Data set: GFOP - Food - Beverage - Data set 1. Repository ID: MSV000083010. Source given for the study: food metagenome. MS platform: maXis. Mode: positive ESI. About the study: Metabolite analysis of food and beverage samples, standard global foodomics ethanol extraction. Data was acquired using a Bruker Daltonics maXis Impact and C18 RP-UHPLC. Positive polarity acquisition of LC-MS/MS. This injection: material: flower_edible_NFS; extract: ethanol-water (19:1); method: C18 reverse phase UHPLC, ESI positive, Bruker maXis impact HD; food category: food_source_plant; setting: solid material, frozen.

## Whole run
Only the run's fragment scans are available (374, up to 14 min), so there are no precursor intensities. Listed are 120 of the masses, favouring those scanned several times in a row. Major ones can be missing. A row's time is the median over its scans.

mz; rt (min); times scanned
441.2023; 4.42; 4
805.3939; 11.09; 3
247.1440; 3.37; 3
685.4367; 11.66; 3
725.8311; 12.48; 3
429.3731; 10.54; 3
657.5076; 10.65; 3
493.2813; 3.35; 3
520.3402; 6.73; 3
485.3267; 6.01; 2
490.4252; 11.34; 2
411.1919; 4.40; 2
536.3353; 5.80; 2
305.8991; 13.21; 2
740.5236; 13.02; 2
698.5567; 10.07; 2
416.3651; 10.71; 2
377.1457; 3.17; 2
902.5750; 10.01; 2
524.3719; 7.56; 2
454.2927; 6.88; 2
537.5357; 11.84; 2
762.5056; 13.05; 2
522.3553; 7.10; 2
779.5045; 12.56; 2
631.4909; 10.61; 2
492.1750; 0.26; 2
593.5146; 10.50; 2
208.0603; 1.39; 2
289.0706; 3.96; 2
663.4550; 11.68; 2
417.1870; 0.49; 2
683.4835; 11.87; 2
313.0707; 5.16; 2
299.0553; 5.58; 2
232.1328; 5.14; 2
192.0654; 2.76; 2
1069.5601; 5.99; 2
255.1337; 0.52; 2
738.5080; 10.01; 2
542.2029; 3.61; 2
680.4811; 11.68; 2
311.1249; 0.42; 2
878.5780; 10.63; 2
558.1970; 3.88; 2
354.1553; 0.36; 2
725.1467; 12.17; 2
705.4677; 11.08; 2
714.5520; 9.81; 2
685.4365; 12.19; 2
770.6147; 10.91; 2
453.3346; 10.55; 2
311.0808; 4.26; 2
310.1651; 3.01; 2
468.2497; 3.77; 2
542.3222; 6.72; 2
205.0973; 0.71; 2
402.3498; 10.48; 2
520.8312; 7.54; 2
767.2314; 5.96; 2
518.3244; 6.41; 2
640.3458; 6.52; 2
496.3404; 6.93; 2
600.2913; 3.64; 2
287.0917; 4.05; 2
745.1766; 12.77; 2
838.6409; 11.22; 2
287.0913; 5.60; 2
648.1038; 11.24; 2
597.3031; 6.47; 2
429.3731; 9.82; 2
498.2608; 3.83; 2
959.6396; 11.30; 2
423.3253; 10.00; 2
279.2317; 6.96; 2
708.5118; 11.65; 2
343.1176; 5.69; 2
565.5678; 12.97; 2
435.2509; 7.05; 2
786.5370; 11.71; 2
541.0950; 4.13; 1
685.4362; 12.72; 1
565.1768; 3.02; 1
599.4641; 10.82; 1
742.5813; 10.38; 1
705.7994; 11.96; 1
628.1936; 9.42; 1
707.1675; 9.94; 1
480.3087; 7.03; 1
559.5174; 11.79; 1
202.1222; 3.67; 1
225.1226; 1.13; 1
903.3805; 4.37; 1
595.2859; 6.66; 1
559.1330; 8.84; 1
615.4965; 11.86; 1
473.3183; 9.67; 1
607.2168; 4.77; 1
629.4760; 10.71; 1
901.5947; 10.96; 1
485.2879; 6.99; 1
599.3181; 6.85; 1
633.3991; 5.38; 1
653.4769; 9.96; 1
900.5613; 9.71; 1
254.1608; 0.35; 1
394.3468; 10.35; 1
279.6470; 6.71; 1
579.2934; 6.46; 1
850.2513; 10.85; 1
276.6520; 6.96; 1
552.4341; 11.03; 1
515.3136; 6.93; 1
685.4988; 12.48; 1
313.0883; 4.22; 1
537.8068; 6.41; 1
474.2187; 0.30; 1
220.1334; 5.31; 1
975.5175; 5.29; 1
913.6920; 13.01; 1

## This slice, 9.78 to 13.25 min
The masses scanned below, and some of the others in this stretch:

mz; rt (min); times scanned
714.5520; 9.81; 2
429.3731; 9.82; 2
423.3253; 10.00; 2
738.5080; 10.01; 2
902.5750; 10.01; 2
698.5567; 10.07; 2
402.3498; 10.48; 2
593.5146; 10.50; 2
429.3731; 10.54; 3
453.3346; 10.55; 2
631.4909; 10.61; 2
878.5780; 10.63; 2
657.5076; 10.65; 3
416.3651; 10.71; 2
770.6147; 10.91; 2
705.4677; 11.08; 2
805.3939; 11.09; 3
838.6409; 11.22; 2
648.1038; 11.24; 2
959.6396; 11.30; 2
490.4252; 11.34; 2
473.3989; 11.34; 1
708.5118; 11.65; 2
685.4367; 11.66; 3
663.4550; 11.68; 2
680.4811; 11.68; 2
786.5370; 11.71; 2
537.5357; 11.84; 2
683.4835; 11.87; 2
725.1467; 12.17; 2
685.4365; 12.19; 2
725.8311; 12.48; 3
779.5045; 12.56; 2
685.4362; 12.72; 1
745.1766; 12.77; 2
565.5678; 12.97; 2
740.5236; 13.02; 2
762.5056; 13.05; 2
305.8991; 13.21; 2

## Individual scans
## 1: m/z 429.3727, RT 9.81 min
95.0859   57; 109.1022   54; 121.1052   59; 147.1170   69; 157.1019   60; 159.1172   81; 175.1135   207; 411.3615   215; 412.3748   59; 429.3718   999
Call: Ion formula C29H49O2+; adduct and structure open.

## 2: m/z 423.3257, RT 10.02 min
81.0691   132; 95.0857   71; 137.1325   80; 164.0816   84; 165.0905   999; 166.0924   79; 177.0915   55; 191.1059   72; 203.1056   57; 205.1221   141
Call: Best ion formula, uncertain: C29H43O2+. (p = 0.69). Likely class: Prenol lipids.
Structure candidates, most likely first: Vatiquinone, CC(C)=CCCC(C)=CCCC(C)=CCCC(C)(O)CCC1=C(C)C(=O)C(C)=C(C)C1=O as [M+H-H2O]+, p=0.07; CC(C=CC1C(C)CCCC1(C)C)=CC=CC1(C)CCc2c(C)c(O)c(C)c(C)c2O1 as [M+H]+, p=0.06; CC(C)=CCCC(C)=CCCC(C)=CC=CC1(C)CCc2c(C)c(O)c(C)c(C)c2O1 as [M+H]+ (in silico), p=0.04; other, p=0.83
Fragment ions: 205.1221 C13H17O2+; 203.1056 C13H15O2+; 191.1059 C12H15O2+; 177.0915 C11H13O2+; 165.0905 C10H13O2+; 137.1325 C10H17+; 95.0857 C7H11+; 81.0691 C6H9+

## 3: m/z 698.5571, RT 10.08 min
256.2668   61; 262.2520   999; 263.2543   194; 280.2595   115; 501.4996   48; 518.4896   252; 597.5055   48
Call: Likely formula C40H75NO8 ([M+H]+, ion C40H76NO8+). (p = 0.93). Likely class: Sphingolipids. A better scan would help confirm this.
Fragment ions: 262.2520 C18H32N+

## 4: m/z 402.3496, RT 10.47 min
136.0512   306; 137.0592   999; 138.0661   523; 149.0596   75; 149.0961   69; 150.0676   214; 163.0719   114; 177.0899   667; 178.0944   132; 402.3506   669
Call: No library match. No formula scored well. Small ions: 149.0961 C10H13O+, 138.0661 C6H8N3O+.

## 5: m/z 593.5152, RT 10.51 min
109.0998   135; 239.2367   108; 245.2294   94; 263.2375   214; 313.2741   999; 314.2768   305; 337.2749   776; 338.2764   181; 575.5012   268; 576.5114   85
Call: Best ion formula, uncertain: C37H69O5+.
Fragment ions: 575.5012 C37H67O4+ loss of H2O; 313.2741 C19H37O3+; 263.2375 C18H31O+; 239.2367 C16H31O+

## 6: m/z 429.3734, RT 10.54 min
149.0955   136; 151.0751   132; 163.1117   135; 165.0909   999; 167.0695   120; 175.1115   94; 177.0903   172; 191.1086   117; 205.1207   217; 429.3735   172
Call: Best ion formula, uncertain: C29H49O2+. (p = 0.58).
Fragment ions: 429.3735 precursor; 177.0903 C11H13O2+; 175.1115 C12H15O+; 165.0909 C10H13O2+; 163.1117 C11H15O+; 151.0751 C9H11O2+; 149.0955 C10H13O+

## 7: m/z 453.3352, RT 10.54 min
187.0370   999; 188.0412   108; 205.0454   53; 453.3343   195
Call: Best ion formula, uncertain: C28H46NaO3+. (p = 0.58).
Structure candidates for C28H46O3 [M+Na]+, most likely first: Cc1c(O)cc2c(c1C=O)OC(C)(CCCC(C)CCCC(C)CCCC(C)C)CC2, p=0.11; Cc1cc(O)c(C=O)c2c1OC(C)(CCCC(C)CCCC(C)CCCC(C)C)CC2, p=0.10; CC(=O)c1c(O)ccc2c1OC(C)(CCCC(C)CCCC(C)CCCC(C)C)CC2, p=0.06; CC(=O)c1cc2c(cc1O)OC(C)(CCCC(C)CCCC(C)CCCC(C)C)CC2, p=0.04; other, p=0.69
Fragment ions: 453.3343 precursor; 187.0370 C9H8NaO3+

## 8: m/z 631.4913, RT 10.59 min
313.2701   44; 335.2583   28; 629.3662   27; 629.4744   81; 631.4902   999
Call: Ion formula C37H68NaO6+; adduct and structure open. A better scan would help confirm this.

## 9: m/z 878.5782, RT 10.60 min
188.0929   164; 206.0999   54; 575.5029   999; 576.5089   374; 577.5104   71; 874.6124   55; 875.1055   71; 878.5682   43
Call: Tentatively CCCCCC=CCC=CCCCCCCCC(=O)OC(COC(=O)CCCCCCCCCCCCCCC)COP(=O)(O)OCCNCC1(O)OCC(O)C(O)C1O or a related isomer (C45H84NO13P, [M+H]+). (p = 0.60). Likely class: Glycerophospholipids.
Fragment ions: 878.5682 precursor; 575.5029 C37H67O4+

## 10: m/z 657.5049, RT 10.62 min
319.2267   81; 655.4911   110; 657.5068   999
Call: Best ion formula, uncertain: C39H70NaO6+.

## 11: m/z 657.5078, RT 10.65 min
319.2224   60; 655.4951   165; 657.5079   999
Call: Best ion formula, uncertain: C39H70NaO6+. A better scan would help confirm this.

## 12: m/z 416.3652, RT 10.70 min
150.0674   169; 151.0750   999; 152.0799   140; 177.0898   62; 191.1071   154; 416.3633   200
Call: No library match. Ranked ion formulas (unconfirmed): C24H51NO2P+, score 0.15.

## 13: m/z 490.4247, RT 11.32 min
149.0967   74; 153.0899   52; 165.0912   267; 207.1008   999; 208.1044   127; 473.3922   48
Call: Tentatively alpha-TOCHOPHERYL ACETATE, CC(=O)Oc1c(C)c(C)c2c(c1C)CCC(C)(CCCC(C)CCCC(C)CCCC(C)C)O2 or a related isomer (C31H52O3, [M+NH4]+). (p = 0.61). Likely class: Prenol lipids.
Fragment ions: 207.1008 C12H15O3+; 165.0912 C10H13O2+; 149.0967 C10H13O+

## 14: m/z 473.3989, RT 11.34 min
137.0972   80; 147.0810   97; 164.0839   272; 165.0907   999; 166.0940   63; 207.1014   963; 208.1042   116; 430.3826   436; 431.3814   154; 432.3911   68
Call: Comes out with scan 13, and together they fit one molecule, C31H52O3, as [M+NH4]+ there and [M+H]+ here. Tentatively alpha-TOCHOPHERYL ACETATE, CC(=O)Oc1c(C)c(C)c2c(c1C)CCC(C)(CCCC(C)CCCC(C)CCCC(C)C)O2 or a related isomer (C31H52O3, [M+H]+). Another ion of the same compound would help confirm this. (p = 0.57).
Fragment ions: 207.1014 C12H15O3+; 165.0907 C10H13O2+; 164.0839 C10H12O2+•; 147.0810 C10H11O+

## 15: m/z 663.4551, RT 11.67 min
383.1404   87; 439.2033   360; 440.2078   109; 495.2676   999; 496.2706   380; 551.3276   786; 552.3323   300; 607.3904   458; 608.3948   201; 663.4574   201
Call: Putatively Tris(2,4-di-tert-butylphenyl)phosphate (C42H63O4P, [M+H]+): CC(C)(C)c1ccc(OP(=O)(Oc2ccc(C(C)(C)C)cc2C(C)(C)C)Oc2ccc(C(C)(C)C)cc2C(C)(C)C)c(C(C)(C)C)c1 No standard was run, so an isomer is possible. Belongs to Organic acids and derivatives > Organic phosphoric acids and derivatives.
Fragment ions: 663.4574 precursor; 607.3904 C38H56O4P+ loss of C4H8; 551.3276 C34H48O4P+ loss of C8H16; 439.2033 C26H32O4P+; 383.1404 C22H24O4P+

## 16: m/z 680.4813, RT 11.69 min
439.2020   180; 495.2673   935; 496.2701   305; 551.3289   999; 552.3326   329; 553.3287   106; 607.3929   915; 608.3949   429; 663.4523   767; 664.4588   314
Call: Comes out with scan 15, and together they fit one molecule, C42H63O4P, as [M+H]+ there and [M+NH4]+ here. [M+NH4]+ of C42H63O4P, probably Tris(2,4-di-tert-butylphenyl)phosphate, CC(C)(C)c1ccc(OP(=O)(Oc2ccc(C(C)(C)C)cc2C(C)(C)C)Oc2ccc(C(C)(C)C)cc2C(C)(C)C)c(C(C)(C)C)c1. (p = 0.80). Likely class: Organic phosphoric acids and derivatives.
Structure candidates for C42H63O4P [M+NH4]+, most likely first: Tris(2,4-di-tert-butylphenyl)phosphate, CC(C)(C)c1ccc(OP(=O)(Oc2ccc(C(C)(C)C)cc2C(C)(C)C)Oc2ccc(C(C)(C)C)cc2C(C)(C)C)c(C(C)(C)C)c1, p=0.80; other, p=0.20
Fragment ions: 664.4588 C42H65O4P+•; 663.4523 C42H64O4P+ loss of NH3; 607.3929 C38H56O4P+ loss of C4H11N; 551.3289 C34H48O4P+ loss of C8H19N; 495.2673 C30H40O4P+ loss of C12H27N; 439.2020 C26H32O4P+

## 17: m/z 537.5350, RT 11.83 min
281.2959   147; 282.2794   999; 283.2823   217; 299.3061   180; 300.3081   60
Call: Tentatively N-[2-(hexadecanoylamino)ethyl]hexadecanamide, CCCCCCCCCCCCCCCC(=O)NCCNC(=O)CCCCCCCCCCCCCCC or a related isomer (C34H68N2O2, [M+H]+). (p = 0.68). Likely class: Fatty Acyls.
Fragment ions: 299.3061 C18H39N2O+; 282.2794 C18H36NO+; 281.2959 C18H37N2+

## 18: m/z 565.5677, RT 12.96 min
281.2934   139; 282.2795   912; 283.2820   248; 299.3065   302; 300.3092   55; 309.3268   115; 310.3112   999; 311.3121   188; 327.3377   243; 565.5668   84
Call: Tentatively N-[2-(hexadecanoylamino)ethyl]octadecanamide, CCCCCCCCCCCCCCCCCC(=O)NCCNC(=O)CCCCCCCCCCCCCCC or a related isomer (C36H72N2O2, [M+H]+). (p = 0.64). Likely class: Fatty Acyls.
Fragment ions: 565.5668 precursor; 327.3377 C20H43N2O+; 310.3112 C20H40NO+; 309.3268 C20H41N2+; 299.3065 C18H39N2O+; 282.2795 C18H36NO+

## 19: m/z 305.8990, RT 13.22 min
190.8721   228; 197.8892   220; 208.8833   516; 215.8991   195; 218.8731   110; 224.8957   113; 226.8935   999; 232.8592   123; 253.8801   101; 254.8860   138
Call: Reads as inorganic or metal-containing ion. (p = 0.80)

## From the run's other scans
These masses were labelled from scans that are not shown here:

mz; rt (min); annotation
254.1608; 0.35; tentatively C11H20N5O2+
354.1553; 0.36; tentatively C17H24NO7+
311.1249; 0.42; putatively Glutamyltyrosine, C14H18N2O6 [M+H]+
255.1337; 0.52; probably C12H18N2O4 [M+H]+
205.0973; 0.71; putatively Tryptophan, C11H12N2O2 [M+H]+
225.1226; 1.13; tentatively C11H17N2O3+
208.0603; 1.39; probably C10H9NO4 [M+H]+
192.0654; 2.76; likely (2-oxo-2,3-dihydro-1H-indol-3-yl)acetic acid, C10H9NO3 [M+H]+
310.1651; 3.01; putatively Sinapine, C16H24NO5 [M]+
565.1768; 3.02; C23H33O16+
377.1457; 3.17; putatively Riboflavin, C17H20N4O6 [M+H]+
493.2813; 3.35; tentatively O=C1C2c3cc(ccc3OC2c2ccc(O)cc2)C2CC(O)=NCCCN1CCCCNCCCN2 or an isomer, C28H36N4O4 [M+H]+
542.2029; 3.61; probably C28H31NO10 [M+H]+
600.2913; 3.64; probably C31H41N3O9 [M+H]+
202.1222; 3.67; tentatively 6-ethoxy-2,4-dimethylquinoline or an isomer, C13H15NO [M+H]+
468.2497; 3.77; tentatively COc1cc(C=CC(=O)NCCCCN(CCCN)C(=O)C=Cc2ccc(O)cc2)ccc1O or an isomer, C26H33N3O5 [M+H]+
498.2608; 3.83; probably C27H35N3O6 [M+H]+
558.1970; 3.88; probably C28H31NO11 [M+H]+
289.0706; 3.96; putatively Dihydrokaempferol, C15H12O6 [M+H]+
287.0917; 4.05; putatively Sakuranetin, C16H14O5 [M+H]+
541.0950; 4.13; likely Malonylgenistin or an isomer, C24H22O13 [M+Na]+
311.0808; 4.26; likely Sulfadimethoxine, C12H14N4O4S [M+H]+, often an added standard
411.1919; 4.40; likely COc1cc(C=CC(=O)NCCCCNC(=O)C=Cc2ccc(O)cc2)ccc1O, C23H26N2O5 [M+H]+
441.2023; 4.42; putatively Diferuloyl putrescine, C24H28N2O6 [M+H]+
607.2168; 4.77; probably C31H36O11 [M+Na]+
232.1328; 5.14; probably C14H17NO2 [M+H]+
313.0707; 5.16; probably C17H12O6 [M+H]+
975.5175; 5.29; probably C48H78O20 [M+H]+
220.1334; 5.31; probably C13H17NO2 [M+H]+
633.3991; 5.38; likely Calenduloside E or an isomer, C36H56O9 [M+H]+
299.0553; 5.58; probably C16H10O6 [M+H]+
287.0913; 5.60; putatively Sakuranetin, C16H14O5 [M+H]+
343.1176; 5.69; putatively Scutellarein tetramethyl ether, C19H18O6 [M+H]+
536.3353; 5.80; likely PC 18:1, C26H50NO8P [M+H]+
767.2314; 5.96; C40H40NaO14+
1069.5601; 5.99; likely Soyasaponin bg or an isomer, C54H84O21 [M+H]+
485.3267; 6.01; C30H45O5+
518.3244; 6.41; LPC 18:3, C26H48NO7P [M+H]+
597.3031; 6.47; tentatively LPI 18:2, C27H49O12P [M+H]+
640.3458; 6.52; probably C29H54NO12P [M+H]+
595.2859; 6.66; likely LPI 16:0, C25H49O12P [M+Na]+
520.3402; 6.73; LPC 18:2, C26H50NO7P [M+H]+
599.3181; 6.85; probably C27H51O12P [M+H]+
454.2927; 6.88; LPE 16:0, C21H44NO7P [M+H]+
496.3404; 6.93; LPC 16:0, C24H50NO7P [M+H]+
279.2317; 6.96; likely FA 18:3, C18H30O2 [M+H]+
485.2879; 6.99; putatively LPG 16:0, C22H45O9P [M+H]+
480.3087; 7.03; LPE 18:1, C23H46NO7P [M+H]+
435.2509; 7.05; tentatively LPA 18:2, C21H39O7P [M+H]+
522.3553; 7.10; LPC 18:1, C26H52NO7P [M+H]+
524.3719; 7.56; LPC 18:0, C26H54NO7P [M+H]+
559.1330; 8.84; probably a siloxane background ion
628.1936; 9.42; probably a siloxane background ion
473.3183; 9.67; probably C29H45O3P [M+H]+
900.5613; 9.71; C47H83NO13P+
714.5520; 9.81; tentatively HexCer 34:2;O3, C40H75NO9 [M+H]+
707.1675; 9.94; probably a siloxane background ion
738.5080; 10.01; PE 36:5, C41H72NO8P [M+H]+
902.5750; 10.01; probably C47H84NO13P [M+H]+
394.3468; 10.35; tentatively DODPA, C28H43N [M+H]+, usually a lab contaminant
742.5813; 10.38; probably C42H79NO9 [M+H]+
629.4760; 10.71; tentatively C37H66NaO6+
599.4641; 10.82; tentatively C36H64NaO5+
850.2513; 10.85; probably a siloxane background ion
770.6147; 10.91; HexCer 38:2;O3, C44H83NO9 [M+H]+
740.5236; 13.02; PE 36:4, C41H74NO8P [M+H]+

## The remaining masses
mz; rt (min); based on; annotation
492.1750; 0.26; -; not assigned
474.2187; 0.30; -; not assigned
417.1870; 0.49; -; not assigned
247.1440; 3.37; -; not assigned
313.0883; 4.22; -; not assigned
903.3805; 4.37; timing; probably [2M+Na]+ of the molecule that gives 441.2023 (putatively Diferuloyl putrescine)
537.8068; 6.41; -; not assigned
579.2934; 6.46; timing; probably [M+H-H2O]+ of the molecule that gives 597.3031 (tentatively LPI 18:2)
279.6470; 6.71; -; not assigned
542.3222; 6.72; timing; probably [M+Na]+ of the molecule that gives 520.3402 (LPC 18:2)
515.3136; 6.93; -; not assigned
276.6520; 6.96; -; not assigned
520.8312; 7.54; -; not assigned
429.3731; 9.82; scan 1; probably C29H49O2+
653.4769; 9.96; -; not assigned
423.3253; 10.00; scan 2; tentatively C29H43O2+
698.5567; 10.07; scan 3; probably C40H75NO8 [M+H]+
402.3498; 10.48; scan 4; not assigned
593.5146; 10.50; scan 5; tentatively C37H69O5+
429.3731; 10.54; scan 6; tentatively C29H49O2+
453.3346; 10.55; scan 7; tentatively C28H46NaO3+
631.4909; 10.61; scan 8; probably C37H68NaO6+
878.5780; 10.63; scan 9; tentatively CCCCCC=CCC=CCCCCCCCC(=O)OC(COC(=O)CCCCCCCCCCCCCCC)COP(=O)(O)OCCNCC1(O)OCC(O)C(O)C1O or an isomer, C45H84NO13P [M+H]+
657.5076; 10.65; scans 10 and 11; tentatively C39H70NaO6+
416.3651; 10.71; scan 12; not assigned
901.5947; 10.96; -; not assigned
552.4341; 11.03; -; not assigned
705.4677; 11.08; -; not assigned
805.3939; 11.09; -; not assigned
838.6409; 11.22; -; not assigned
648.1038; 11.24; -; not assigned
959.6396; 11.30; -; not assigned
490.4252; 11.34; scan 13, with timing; probably [M+NH4]+ of the molecule that gives 473.3989 (tentatively alpha-TOCHOPHERYL ACETATE or an isomer)
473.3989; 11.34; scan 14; tentatively alpha-TOCHOPHERYL ACETATE or an isomer, C31H52O3 [M+H]+
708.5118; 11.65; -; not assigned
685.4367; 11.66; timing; probably [M+Na]+ of the molecule that gives 663.4550 (putatively Tris(2,4-di-tert-butylphenyl)phosphate), usually a lab contaminant
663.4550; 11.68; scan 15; putatively Tris(2,4-di-tert-butylphenyl)phosphate, C42H63O4P [M+H]+, usually a lab contaminant
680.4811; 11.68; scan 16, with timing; probably [M+NH4]+ of the molecule that gives 663.4550 (putatively Tris(2,4-di-tert-butylphenyl)phosphate), usually a lab contaminant
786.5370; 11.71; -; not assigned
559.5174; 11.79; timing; probably [M+Na]+ of the molecule that gives 537.5357 (tentatively N-[2-(hexadecanoylamino)ethyl]hexadecanamide or an isomer), usually a lab contaminant
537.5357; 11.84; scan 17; tentatively N-[2-(hexadecanoylamino)ethyl]hexadecanamide or an isomer, C34H68N2O2 [M+H]+, usually a lab contaminant
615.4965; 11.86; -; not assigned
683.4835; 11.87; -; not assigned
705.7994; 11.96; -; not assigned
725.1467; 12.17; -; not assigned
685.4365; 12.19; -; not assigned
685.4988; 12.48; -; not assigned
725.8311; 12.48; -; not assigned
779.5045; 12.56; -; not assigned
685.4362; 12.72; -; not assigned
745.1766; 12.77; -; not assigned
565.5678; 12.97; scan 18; tentatively N-[2-(hexadecanoylamino)ethyl]octadecanamide or an isomer, C36H72N2O2 [M+H]+, usually a lab contaminant
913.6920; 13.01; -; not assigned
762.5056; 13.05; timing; probably [M+Na]+ of the molecule that gives 740.5236 (PE 36:4)
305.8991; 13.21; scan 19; probably an inorganic or metal-containing ion

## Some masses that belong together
- At 4.42 min, 2 masses probably come from one molecule, putatively Diferuloyl putrescine (C24H28N2O6): 441.2023 [M+H]+ and 903.3805 [2M+Na]+.
- At 6.47 min, 2 masses probably come from one molecule, tentatively LPI 18:2 (C27H49O12P): 597.3031 [M+H]+ and 579.2934 [M+H-H2O]+.
- At 6.73 min, 2 masses probably come from one molecule, LPC 18:2 (C26H50NO7P): 520.3402 [M+H]+ and 542.3222 [M+Na]+.
- At 11.34 min, 2 masses probably come from one molecule, tentatively alpha-TOCHOPHERYL ACETATE or an isomer (C31H52O3): 473.3989 [M+H]+ and 490.4252 [M+NH4]+.
- At 11.68 min, 3 masses probably come from one molecule, putatively Tris(2,4-di-tert-butylphenyl)phosphate (C42H63O4P), usually a lab contaminant: 663.4550 [M+H]+, 685.4367 [M+Na]+ and 680.4811 [M+NH4]+.
- At 11.84 min, 2 masses probably come from one molecule, tentatively N-[2-(hexadecanoylamino)ethyl]hexadecanamide or an isomer (C34H68N2O2), usually a lab contaminant: 537.5357 [M+H]+ and 559.5174 [M+Na]+.
- At 13.02 min, 2 masses probably come from one molecule, PE 36:4 (C41H74NO8P): 740.5236 [M+H]+ and 762.5056 [M+Na]+.